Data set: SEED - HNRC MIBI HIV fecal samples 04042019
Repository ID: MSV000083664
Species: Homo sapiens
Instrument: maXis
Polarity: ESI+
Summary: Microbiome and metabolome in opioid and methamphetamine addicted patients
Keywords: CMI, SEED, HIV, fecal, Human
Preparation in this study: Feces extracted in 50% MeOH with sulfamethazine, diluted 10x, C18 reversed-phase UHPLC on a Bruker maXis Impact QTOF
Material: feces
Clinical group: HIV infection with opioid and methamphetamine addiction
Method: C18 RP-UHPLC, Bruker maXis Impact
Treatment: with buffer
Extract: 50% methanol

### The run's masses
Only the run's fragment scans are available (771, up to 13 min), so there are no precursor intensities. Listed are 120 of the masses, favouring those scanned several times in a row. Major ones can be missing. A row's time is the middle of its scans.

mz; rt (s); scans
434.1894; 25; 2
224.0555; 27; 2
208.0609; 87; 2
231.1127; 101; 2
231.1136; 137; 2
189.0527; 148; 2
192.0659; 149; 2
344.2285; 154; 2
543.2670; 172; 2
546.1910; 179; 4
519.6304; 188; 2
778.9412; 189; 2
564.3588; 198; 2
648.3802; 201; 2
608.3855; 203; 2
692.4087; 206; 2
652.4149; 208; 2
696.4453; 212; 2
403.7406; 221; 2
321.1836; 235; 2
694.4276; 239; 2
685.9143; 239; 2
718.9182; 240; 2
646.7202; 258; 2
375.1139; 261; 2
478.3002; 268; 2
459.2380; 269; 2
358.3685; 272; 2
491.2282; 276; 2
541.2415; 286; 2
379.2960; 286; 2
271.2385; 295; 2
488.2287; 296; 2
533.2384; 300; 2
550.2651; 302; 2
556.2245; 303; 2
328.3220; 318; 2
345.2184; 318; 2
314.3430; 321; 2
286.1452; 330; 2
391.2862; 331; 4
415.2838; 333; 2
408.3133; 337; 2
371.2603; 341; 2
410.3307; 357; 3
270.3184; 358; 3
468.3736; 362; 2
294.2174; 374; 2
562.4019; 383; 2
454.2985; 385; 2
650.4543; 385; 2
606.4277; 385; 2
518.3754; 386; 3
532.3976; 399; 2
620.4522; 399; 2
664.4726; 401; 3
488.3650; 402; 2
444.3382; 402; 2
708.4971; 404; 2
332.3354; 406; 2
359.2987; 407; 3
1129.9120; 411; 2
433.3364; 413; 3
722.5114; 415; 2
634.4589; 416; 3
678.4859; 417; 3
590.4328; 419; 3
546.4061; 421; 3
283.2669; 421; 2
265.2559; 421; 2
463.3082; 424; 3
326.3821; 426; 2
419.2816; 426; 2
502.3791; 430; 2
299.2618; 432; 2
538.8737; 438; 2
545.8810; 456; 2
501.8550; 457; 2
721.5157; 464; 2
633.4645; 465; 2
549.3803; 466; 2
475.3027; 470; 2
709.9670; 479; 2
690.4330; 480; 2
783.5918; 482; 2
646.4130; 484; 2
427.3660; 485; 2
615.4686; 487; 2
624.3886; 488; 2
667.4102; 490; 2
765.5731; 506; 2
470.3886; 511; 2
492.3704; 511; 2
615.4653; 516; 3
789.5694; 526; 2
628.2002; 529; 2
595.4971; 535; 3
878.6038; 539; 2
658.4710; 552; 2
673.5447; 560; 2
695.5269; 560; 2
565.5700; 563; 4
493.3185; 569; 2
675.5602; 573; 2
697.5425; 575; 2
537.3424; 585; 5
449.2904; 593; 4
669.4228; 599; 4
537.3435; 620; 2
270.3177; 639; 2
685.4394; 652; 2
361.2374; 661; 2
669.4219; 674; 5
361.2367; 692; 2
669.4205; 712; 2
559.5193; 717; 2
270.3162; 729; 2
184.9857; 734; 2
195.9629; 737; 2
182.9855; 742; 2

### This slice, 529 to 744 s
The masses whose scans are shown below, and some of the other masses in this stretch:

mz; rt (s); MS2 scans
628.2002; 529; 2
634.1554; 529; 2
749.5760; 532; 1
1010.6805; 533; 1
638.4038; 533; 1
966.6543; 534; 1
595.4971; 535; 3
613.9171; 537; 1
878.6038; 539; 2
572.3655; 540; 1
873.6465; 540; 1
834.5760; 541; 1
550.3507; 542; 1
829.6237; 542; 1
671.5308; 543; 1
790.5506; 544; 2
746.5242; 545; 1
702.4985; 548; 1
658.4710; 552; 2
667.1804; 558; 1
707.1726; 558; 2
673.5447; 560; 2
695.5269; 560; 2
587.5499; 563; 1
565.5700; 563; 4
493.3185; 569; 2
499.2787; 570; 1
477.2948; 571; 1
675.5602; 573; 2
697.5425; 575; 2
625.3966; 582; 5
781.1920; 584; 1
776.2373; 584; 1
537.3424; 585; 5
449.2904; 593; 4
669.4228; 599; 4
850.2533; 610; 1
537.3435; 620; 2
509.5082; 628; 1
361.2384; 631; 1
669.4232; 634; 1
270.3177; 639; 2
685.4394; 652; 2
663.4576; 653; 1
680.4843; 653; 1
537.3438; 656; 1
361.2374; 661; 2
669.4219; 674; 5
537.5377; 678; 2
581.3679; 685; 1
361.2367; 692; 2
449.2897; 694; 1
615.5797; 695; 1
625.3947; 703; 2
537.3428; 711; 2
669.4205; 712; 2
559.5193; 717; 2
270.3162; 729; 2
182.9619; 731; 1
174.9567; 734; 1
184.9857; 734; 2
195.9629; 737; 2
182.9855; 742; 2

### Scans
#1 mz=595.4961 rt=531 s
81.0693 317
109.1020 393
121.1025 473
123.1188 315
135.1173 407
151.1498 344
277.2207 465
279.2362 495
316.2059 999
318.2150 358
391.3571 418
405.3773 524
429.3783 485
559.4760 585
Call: Ion formula probably C36H67O6+. Confidence 0.65.
Fragment ions: 81.0693 = C6H9+; 109.1020 = C8H13+; 121.1025 = C9H13+; 135.1173 = C10H15+; 151.1498 = C11H19+; 391.3571 = C26H47O2+; 405.3773 = C27H49O2+ (loss of C9H18O4); 559.4760 = C36H63O4+ (loss of 2 H2O)

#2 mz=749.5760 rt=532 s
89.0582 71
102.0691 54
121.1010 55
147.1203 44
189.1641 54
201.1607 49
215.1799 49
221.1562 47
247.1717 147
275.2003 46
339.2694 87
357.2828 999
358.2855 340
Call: Ion formula probably C48H77O6+. Confidence 0.51.
Fragment ions: 121.1010 = C9H13+; 189.1641 = C14H21+; 215.1799 = C16H23+; 221.1562 = C14H21O2+; 247.1717 = C16H23O2+; 275.2003 = C18H27O2+; 339.2694 = C24H35O+; 357.2828 = C24H37O2+

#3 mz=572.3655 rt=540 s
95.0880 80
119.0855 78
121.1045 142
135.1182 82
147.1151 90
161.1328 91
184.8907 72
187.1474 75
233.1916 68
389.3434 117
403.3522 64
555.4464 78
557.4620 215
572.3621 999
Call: Small ions: 161.1328 C12H17+, 135.1182 C10H15+.

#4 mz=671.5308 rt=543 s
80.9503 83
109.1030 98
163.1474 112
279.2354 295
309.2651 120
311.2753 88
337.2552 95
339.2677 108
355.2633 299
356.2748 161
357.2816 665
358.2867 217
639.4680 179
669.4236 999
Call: Not annotated.

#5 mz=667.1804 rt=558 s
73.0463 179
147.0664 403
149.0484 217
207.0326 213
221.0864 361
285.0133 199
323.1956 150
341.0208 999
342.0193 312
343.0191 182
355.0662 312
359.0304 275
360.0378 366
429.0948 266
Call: Reads as siloxane background ion. A better scan would help confirm this. Confidence 0.93.

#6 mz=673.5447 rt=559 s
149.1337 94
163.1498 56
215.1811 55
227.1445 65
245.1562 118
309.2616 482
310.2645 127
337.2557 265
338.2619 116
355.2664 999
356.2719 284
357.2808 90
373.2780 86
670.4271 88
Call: Ion C42H73O6+, likely [M+H]+ of C42H72O6; structure open. Confidence 0.95. Class: Steroids and steroid derivatives.
Structure candidates for C42H72O6 [M+H]+, most likely first: CCCCCCC(O)CCCCCCCCCCC(=O)OC1CCC2(C)C(CCC3C2CC(=O)C2(C)C(C(C)CCC(=O)O)CCC32)C1 (in silico), p=9%; CCCCCCCCC=CCCCCCCCC(=O)OC1CCC2(C)C(C1)CC(O)C1C2CC(O)C2(C)C(C(C)CCC(=O)O)CCC12, p=7%; not listed, p=84%
Fragment ions: 149.1337 = C11H17+; 163.1498 = C12H19+; 215.1811 = C16H23+; 227.1445 = C16H19O+; 245.1562 = C16H21O2+; 337.2557 = C24H33O+; 355.2664 = C24H35O2+; 357.2808 = C24H37O2+; 373.2780 = C24H37O3+

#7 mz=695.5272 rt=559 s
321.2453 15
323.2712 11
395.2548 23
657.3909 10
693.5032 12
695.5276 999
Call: Appears at about the same time as scan 6, and the two masses fit one molecule, C42H72O6, as [M+H]+ there and [M+Na]+ here. That would make the ion C42H72NaO6+.
Fragment ions: 321.2453 = C20H33O3+; 395.2548 = C24H36NaO3+; 695.5276 = C42H72NaO6+ precursor

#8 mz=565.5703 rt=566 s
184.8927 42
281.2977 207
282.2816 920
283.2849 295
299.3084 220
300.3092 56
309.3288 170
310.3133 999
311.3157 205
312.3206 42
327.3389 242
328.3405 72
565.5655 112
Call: Likely N-[2-(hexadecanoylamino)ethyl]octadecanamide, CCCCCCCCCCCCCCCCCC(=O)NCCNC(=O)CCCCCCCCCCCCCCC or a close isomer (C36H72N2O2, [M+H]+). Confidence 0.73.
Fragment ions: 281.2977 = C18H37N2+; 282.2816 = C18H36NO+; 299.3084 = C18H39N2O+; 309.3288 = C20H41N2+; 310.3133 = C20H40NO+; 327.3389 = C20H43N2O+; 565.5655 = C36H73N2O2+ precursor

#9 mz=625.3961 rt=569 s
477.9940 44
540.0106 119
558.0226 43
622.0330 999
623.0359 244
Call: Ion formula probably C32H58NaO10+. This ion alone may not settle the call. Some main peaks are unassigned, so the spectrum may be mixed.

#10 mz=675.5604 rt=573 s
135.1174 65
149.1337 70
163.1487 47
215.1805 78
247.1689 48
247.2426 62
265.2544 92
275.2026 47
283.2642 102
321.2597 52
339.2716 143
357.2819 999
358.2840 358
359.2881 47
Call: The ion is C42H75O6+. Confidence 0.90.
Fragment ions: 135.1174 = C10H15+; 149.1337 = C11H17+; 163.1487 = C12H19+; 215.1805 = C16H23+; 247.1689 = C16H23O2+; 247.2426 = C18H31+; 265.2544 = C18H33O+; 275.2026 = C18H27O2+; 283.2642 = C18H35O2+; 321.2597 = C24H33+; 339.2716 = C24H35O+; 357.2819 = C24H37O2+

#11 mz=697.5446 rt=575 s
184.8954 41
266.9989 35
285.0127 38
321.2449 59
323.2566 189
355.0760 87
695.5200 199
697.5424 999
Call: Ion formula probably C42H74NaO6+.

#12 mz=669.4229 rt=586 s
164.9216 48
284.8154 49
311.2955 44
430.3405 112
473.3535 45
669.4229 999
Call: Ion C34H62NaO11+, likely [M+Na]+ of C34H62O11; structure open. This ion alone may not settle the call. Confidence 0.72.
Fragment ions: 311.2955 = C20H39O2+; 669.4229 = C34H62NaO11+ precursor

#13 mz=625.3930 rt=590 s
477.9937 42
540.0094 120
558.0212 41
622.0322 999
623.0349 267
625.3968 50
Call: The ion is C32H58NaO10+. This ion alone may not settle the call. Some main peaks are unassigned, so the spectrum may be mixed.

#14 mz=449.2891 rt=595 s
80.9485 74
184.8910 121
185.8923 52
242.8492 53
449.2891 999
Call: Ion formula probably C24H42NaO6+. This ion alone may not settle the call.

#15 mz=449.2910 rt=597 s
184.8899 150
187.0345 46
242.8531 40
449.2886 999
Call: Ion formula probably C24H42NaO6+. This ion alone may not settle the call.

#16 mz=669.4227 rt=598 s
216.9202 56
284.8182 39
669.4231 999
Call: The ion is C34H62NaO11+. This ion alone may not settle the call.

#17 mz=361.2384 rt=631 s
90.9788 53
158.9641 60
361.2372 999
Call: Ion formula probably C20H34NaO4+. A better scan would help confirm this.

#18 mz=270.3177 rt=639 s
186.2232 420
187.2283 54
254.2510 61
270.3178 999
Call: The ion is C18H40N+. Confidence 0.99. Class: Organonitrogen compounds.
Fragment ions: 186.2232 = C12H28N+ (loss of C6H12); 270.3178 = C18H40N+ precursor

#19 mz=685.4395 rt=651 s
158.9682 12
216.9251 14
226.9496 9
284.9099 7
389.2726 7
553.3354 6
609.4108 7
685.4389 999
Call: The ion is C42H63NaO4P+. This ion alone may not settle the call.

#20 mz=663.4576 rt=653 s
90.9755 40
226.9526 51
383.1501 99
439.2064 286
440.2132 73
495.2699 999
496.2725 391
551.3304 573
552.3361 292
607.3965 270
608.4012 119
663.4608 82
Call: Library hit: Tris(2,4-di-tert-butylphenyl)phosphate; C42H63O4P; [M+H]+; CC(C)(C)c1ccc(OP(=O)(Oc2ccc(C(C)(C)C)cc2C(C)(C)C)Oc2ccc(C(C)(C)C)cc2C(C)(C)C)c(C(C)(C)C)c1. Belongs to Organic acids and derivatives > Organic phosphoric acids and derivatives.
Fragment ions: 439.2064 = C26H32O4P+; 495.2699 = C30H40O4P+ (loss of C12H24); 551.3304 = C34H48O4P+ (loss of C8H16); 607.3965 = C38H56O4P+ (loss of C4H8); 663.4608 = C42H64O4P+ precursor

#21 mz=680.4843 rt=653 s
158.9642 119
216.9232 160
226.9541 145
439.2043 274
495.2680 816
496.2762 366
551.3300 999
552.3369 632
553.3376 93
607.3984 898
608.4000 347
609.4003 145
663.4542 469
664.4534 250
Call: Comes out with scan 20, and the two masses fit one molecule, C42H63O4P, as [M+H]+ there and [M+NH4]+ here. So this ion is probably C42H67NO4P+.
Fragment ions: 439.2043 = C26H32O4P+; 495.2680 = C30H40O4P+ (loss of C12H27N); 551.3300 = C34H48O4P+ (loss of C8H19N); 663.4542 = C42H64O4P+ (loss of NH3); 664.4534 = C41H63NO4P+ (loss of CH4)

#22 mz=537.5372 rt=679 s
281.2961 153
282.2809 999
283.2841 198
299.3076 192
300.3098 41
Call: Tentatively N-[2-(hexadecanoylamino)ethyl]hexadecanamide, CCCCCCCCCCCCCCCC(=O)NCCNC(=O)CCCCCCCCCCCCCCC or a related isomer (C34H68N2O2, [M+H]+). Confidence 0.68. Class: Fatty Acyls.
Fragment ions: 281.2961 = C18H37N2+; 282.2809 = C18H36NO+; 299.3076 = C18H39N2O+

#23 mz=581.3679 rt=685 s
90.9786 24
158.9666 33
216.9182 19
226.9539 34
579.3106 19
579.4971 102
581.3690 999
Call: The ion is C30H54NaO9+. This ion alone may not settle the call.

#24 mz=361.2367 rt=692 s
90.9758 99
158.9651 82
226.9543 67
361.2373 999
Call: The ion is C22H33O4+. A better scan would help confirm this.

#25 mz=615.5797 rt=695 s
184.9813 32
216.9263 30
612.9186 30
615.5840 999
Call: Reads as inorganic or metal-containing ion. A better scan would help confirm this. Confidence 0.78.

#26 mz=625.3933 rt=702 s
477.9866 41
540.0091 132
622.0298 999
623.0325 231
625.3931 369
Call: The ion is C32H58NaO10+. This ion alone may not settle the call. Some main peaks are unassigned, so the spectrum may be mixed.

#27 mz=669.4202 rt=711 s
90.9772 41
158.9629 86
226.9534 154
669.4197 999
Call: Ion formula probably C34H62NaO11+. This ion alone may not settle the call.

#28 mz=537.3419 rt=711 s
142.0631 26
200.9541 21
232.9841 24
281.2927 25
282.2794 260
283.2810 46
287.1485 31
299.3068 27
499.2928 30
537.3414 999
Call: Ion formula probably C30H49O8+. A better scan would help confirm this.

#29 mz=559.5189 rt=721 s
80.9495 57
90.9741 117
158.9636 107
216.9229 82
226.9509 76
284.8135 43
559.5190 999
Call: Reads as inorganic or metal-containing ion. Confidence 0.80.

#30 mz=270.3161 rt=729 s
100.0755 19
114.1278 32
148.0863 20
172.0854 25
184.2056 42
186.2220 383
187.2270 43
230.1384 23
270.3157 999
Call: The ion is C18H40N+. Confidence 1.00. Class: Organonitrogen compounds.
Fragment ions: 114.1278 = C7H16N+ (loss of C11H24); 184.2056 = C12H26N+ (loss of C6H14); 186.2220 = C12H28N+ (loss of C6H12); 270.3157 = C18H40N+ precursor

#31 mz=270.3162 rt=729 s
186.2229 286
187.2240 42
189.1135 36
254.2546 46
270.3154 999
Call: The ion is C18H40N+. Confidence 0.99. Class: Organonitrogen compounds.
Fragment ions: 186.2229 = C12H28N+ (loss of C6H12); 270.3154 = C18H40N+ precursor

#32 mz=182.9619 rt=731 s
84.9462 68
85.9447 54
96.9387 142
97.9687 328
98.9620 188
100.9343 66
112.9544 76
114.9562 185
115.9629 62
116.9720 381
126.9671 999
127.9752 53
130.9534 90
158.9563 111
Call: Reads as inorganic or metal-containing ion. Confidence 0.80.

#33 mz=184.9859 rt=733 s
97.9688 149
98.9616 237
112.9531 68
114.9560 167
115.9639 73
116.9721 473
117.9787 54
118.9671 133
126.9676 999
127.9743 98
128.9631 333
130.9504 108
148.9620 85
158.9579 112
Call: Reads as inorganic or metal-containing ion. Confidence 0.80.

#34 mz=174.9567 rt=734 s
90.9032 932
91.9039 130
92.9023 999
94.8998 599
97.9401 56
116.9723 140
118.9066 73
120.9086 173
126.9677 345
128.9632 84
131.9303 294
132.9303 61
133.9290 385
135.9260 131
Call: Reads as inorganic or metal-containing ion. Confidence 0.80.

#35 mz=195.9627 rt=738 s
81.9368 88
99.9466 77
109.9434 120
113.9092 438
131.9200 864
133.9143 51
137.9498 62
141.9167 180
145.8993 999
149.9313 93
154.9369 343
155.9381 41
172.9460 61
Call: Reads as inorganic or metal-containing ion. Confidence 0.80.

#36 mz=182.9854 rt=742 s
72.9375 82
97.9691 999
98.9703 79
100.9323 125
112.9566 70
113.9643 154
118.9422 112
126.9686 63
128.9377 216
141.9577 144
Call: Reads as inorganic or metal-containing ion. Confidence 0.80.

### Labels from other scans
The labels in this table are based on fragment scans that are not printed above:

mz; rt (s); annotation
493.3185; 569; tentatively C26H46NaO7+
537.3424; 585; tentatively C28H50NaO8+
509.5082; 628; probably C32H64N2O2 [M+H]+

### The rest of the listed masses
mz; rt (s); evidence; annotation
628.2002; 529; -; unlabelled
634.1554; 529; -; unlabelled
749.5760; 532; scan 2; tentatively C48H77O6+
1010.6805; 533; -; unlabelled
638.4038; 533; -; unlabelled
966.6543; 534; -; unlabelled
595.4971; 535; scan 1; tentatively C36H67O6+
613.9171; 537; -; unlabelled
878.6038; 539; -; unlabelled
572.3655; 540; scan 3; unlabelled
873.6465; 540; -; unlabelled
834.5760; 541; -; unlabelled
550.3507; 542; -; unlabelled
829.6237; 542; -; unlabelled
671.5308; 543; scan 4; unlabelled
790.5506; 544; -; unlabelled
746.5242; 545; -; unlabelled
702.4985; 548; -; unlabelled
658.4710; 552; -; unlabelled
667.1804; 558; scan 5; probably a siloxane background ion
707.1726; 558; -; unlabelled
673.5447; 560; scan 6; probably C42H72O6 [M+H]+
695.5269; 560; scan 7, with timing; probably [M+Na]+ of the molecule that gives 673.5447 (C42H72O6)
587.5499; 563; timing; probably [M+Na]+ of the molecule that gives 565.5700 (likely N-[2-(hexadecanoylamino)ethyl]octadecanamide or an isomer), usually a lab contaminant
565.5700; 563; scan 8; likely N-[2-(hexadecanoylamino)ethyl]octadecanamide or an isomer, C36H72N2O2 [M+H]+, usually a lab contaminant
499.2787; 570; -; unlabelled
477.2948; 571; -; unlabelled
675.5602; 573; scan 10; C42H75O6+
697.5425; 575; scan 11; tentatively C42H74NaO6+
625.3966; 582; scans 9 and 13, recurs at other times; tentatively C32H58NaO10+ (the spectrum may be mixed) (perhaps background, or a peak's tail)
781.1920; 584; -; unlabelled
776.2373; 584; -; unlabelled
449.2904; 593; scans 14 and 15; tentatively C24H42NaO6+
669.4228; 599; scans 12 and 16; probably C34H62O11 [M+Na]+
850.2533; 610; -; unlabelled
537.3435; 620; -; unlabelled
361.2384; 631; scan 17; tentatively C20H34NaO4+
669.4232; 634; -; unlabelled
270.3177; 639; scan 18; C18H40N+
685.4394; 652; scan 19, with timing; probably [M+Na]+ of the molecule that gives 663.4576 (putatively Tris(2,4-di-tert-butylphenyl)phosphate), usually a lab contaminant
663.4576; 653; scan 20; putatively Tris(2,4-di-tert-butylphenyl)phosphate, C42H63O4P [M+H]+, usually a lab contaminant
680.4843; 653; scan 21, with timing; probably [M+NH4]+ of the molecule that gives 663.4576 (putatively Tris(2,4-di-tert-butylphenyl)phosphate), usually a lab contaminant
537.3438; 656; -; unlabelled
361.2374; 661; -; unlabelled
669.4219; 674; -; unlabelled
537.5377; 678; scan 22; tentatively N-[2-(hexadecanoylamino)ethyl]hexadecanamide or an isomer, C34H68N2O2 [M+H]+, usually a lab contaminant
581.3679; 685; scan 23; probably C30H54NaO9+
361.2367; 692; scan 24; probably C22H33O4+
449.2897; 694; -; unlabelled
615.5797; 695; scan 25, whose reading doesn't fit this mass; unlabelled
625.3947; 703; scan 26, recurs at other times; probably C32H58NaO10+ (the spectrum may be mixed) (perhaps background, or a peak's tail)
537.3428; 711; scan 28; tentatively C30H49O8+
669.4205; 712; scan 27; tentatively C34H62NaO11+
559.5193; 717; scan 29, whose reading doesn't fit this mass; unlabelled
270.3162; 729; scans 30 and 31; C18H40N+
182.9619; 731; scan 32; probably an inorganic or metal-containing ion
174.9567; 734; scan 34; probably an inorganic or metal-containing ion
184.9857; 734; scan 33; probably an inorganic or metal-containing ion
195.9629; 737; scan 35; probably an inorganic or metal-containing ion
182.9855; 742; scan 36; probably an inorganic or metal-containing ion

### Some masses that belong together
- At 560 s, 2 masses probably come from one molecule, C42H72O6: 673.5447 [M+H]+ and 695.5269 [M+Na]+.
- At 563 s, 2 masses probably come from one molecule, likely N-[2-(hexadecanoylamino)ethyl]octadecanamide or an isomer (C36H72N2O2), usually a lab contaminant: 565.5700 [M+H]+ and 587.5499 [M+Na]+.
- At 653 s, 3 masses probably come from one molecule, putatively Tris(2,4-di-tert-butylphenyl)phosphate (C42H63O4P), usually a lab contaminant: 663.4576 [M+H]+, 685.4394 [M+Na]+ and 680.4843 [M+NH4]+.